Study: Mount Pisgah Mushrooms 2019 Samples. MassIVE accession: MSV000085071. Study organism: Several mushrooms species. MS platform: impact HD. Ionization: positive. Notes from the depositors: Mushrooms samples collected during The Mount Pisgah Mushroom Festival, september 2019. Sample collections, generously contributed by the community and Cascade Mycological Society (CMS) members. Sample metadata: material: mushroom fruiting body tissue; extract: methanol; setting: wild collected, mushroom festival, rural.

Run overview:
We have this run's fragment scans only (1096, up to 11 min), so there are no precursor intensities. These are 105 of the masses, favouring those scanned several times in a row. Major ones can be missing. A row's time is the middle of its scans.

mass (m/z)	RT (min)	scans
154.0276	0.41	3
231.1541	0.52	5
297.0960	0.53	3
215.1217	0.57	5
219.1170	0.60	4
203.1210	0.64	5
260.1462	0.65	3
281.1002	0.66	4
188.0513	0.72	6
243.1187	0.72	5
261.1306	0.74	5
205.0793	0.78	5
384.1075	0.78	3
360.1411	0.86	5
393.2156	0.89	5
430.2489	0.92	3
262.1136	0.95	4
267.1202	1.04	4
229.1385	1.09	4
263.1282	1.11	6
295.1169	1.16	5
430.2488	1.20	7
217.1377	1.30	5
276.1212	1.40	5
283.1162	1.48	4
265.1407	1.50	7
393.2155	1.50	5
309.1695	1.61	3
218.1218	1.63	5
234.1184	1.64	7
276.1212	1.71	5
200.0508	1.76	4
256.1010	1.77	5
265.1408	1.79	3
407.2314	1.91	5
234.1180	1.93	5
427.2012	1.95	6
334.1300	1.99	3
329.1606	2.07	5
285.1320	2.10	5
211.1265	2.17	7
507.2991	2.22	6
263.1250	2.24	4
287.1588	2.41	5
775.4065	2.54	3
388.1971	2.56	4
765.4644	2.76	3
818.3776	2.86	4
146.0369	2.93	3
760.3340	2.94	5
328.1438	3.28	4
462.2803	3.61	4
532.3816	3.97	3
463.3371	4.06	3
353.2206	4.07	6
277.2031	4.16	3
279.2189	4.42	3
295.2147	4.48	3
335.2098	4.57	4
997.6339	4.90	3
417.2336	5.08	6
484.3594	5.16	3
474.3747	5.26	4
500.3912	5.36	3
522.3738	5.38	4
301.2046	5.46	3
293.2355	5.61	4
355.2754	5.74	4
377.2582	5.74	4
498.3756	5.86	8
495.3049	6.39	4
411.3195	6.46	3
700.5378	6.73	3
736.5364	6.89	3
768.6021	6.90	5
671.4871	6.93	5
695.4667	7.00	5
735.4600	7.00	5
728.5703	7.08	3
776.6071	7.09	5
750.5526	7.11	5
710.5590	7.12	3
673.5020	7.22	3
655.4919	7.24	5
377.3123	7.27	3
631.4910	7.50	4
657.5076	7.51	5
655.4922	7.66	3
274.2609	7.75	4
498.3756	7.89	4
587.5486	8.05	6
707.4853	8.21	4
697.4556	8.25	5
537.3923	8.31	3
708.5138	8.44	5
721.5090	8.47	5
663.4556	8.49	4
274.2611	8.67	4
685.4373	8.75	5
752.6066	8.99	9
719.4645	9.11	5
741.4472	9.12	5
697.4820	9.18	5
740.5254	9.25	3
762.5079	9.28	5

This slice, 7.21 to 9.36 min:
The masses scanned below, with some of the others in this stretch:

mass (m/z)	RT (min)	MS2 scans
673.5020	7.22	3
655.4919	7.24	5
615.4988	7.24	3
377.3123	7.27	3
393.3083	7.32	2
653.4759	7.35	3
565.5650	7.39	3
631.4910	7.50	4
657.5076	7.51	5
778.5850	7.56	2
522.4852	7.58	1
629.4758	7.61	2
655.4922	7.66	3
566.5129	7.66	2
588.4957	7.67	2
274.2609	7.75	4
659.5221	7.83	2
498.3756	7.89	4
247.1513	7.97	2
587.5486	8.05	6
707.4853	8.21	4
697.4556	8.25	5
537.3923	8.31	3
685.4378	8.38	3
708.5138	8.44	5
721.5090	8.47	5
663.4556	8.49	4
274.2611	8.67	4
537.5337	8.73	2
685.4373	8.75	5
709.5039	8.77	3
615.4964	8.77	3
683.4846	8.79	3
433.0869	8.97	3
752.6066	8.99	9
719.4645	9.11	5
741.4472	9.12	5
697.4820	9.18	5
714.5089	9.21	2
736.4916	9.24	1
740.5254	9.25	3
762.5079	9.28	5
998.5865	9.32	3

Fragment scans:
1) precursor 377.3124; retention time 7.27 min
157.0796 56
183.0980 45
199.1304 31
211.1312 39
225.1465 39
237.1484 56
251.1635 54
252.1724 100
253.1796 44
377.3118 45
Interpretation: Not annotated.

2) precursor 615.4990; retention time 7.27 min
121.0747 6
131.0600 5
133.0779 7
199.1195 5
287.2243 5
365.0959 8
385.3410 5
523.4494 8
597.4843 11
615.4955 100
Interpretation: By mass alone: 131.0600 C8H7N2+.

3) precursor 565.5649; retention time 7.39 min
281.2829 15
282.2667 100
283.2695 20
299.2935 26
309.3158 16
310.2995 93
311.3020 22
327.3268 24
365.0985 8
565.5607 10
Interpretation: Candidate ion formulas, none certain: C36H73N2O2+, score 0.11.

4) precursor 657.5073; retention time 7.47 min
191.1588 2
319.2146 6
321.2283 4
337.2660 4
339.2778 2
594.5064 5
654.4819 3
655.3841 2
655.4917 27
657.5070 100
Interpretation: Candidate ion formulas, none certain: C36H69N2O8+, score 0.23.

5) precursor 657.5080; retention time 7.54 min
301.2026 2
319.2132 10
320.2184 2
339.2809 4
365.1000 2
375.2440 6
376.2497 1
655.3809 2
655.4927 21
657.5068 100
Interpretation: Ion formula probably C39H70NaO6+. The call may need more than this one scan.

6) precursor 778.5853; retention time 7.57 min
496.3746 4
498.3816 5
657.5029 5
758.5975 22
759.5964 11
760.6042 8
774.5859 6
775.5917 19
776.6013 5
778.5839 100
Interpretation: Ion formula probably C43H81NNaO9+. Another ion of the same compound would help confirm this.

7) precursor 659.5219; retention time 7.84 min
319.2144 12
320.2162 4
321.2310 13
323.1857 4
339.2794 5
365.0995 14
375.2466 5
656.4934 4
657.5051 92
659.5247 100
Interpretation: Composition C39H72NaO6+; not identified further. This scan alone may not settle the call.

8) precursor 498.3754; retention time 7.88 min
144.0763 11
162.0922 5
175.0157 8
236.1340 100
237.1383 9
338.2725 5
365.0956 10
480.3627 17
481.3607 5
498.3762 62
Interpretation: Mass differences fit H2O to 480.3627. By mass alone: 144.0763 C5H10N3O2+.

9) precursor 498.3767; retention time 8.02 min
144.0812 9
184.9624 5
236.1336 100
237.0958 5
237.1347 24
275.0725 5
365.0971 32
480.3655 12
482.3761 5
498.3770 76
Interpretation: Mass differences fit H2O to 480.3655. By mass alone: 144.0812 C10H10N+.

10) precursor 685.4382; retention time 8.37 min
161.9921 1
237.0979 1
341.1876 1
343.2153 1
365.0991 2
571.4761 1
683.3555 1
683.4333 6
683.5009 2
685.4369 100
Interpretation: Ion formula probably C42H63NaO4P+. Another ion of the same compound would help confirm this.

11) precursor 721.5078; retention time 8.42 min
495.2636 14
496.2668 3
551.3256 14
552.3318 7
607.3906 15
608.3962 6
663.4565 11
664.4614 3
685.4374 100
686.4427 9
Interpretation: Ion formula probably C44H70N2O4P+. Another ion of the same compound would help confirm this. Much of the strong signal is not assigned to this ion.

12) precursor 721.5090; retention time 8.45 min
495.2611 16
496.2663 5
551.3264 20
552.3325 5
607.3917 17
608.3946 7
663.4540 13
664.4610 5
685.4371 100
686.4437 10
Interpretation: Ion formula probably C44H70N2O4P+. Another ion of the same compound would help confirm this. Much of the strong signal is not assigned to this ion.

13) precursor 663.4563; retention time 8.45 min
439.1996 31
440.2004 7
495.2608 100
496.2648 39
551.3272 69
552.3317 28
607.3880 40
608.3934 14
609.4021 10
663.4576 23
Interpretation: Ion formula probably C42H64O4P+. Another ion of the same compound would help confirm this.

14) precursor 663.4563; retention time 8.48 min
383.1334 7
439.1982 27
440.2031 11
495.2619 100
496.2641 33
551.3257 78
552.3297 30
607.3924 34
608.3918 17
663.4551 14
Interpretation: Ion formula probably C42H64O4P+. Another ion of the same compound would help confirm this.

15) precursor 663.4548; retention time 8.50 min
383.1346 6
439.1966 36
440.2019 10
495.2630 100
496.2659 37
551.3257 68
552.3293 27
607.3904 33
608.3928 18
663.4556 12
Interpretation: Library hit: Tris(2,4-di-tert-butylphenyl)phosphate; C42H63O4P; [M+H]+; CC(C)(C)c1cc(C(C)(C)C)ccc1OP(=O)(Oc1ccc(C(C)(C)C)cc1C(C)(C)C)Oc1ccc(C(C)(C)C)cc1C(C)(C)C. (Organic acids and derivatives / Organic phosphoric acids and derivatives).
Assigned peaks:
  551.3257: C34H48O4P+
  607.3904: C38H56O4P+
  663.4556: C42H64O4P+ (precursor)

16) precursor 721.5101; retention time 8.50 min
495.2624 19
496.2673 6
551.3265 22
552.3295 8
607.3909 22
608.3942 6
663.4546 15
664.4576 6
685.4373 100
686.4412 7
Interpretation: Ion formula probably C44H70N2O4P+. Another ion of the same compound would help confirm this. Much of the strong signal is not assigned to this ion.

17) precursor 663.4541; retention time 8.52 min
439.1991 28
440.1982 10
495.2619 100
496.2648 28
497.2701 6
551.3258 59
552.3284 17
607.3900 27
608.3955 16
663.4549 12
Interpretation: Ion formula probably C42H64O4P+. Another ion of the same compound would help confirm this.

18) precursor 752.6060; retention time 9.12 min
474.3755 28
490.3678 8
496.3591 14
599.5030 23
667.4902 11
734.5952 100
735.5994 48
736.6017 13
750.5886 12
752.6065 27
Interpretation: Ion formula probably C44H82NO8+. The call may need more than this one scan. Confidence 0.65.
Assigned peaks:
  734.5952: C44H80NO7+
  752.6065: C44H82NO8+ (precursor)

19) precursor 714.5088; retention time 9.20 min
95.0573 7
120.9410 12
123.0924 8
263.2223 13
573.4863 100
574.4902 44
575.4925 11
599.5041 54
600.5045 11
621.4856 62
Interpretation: PE 34:3, C39H72NO8P, [M+H]+; phosphatidylethanolamine by its class-specific fragments.
Assigned peaks:
  263.2223: C14H31O4+
  573.4863: C37H65O4+
  621.4856: C34H70O7P+

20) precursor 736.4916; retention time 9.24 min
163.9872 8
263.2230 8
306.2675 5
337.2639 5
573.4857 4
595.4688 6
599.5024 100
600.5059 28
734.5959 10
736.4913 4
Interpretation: Comes out with scan 19, and together they fit one molecule, C39H72NO8P, as [M+H]+ there and [M+Na]+ here. Going by this scan only: Ion formula probably C41H71NO8P+. Confidence 0.52.
Assigned peaks:
  263.2230: C14H31O4+
  573.4857: C37H65O4+
  599.5024: C39H67O4+
  736.4913: C41H71NO8P+ (precursor)

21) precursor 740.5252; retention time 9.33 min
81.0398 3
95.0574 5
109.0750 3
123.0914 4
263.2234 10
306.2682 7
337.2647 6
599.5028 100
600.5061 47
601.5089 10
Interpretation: Fragments are those of a phosphatidylethanolamine. Mass fits PE 36:4, C41H74NO8P, as [M+H]+.
Assigned peaks:
  263.2234: C17H29NO+•
  599.5028: C39H67O4+

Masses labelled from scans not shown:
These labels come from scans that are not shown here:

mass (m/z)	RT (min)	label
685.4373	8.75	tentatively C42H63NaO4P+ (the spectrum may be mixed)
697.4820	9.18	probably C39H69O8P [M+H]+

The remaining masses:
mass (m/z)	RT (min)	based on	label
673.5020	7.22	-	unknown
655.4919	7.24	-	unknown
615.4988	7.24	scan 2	unknown
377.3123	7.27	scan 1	unknown
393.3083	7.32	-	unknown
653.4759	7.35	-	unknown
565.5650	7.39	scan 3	unknown
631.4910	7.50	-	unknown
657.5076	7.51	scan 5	tentatively C39H70NaO6+
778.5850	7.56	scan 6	tentatively C43H81NNaO9+
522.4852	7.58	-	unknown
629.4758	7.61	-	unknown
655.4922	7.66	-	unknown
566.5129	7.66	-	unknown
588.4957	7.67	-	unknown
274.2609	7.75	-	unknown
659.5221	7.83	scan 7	probably C39H72NaO6+
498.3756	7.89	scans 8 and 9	unknown
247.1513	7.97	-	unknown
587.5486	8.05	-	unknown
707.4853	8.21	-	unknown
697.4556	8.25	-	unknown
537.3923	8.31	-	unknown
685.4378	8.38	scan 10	tentatively C42H63NaO4P+
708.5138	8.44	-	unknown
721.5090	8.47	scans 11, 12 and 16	tentatively C44H70N2O4P+ (the spectrum may be mixed)
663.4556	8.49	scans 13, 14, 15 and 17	putatively Tris(2,4-di-tert-butylphenyl)phosphate, C42H63O4P [M+H]+, usually a lab contaminant
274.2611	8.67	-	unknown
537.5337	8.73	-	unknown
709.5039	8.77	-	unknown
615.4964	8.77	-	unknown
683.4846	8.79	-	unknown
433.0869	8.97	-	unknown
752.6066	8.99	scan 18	tentatively C44H82NO8+
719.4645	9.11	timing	probably [M+Na]+ of the molecule that gives 697.4820 (C39H69O8P)
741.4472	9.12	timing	probably [M+2Na-H]+ of the molecule that gives 697.4820 (C39H69O8P)
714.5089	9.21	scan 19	PE 34:3, C39H72NO8P [M+H]+
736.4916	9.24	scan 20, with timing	tentatively C41H71NO8P+, though it may just be [M+Na]+ of the molecule that gives 714.5089 (PE 34:3)
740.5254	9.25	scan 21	PE 36:4, C41H74NO8P [M+H]+
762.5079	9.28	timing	probably [M+Na]+ of the molecule that gives 740.5254 (PE 36:4)
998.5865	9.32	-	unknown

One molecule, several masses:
- At 9.18 min, 3 masses probably come from one molecule, C39H69O8P: 697.4820 [M+H]+, 719.4645 [M+Na]+ and 741.4472 [M+2Na-H]+.
- At 9.25 min, 2 masses probably come from one molecule, PE 36:4 (C41H74NO8P): 740.5254 [M+H]+ and 762.5079 [M+Na]+.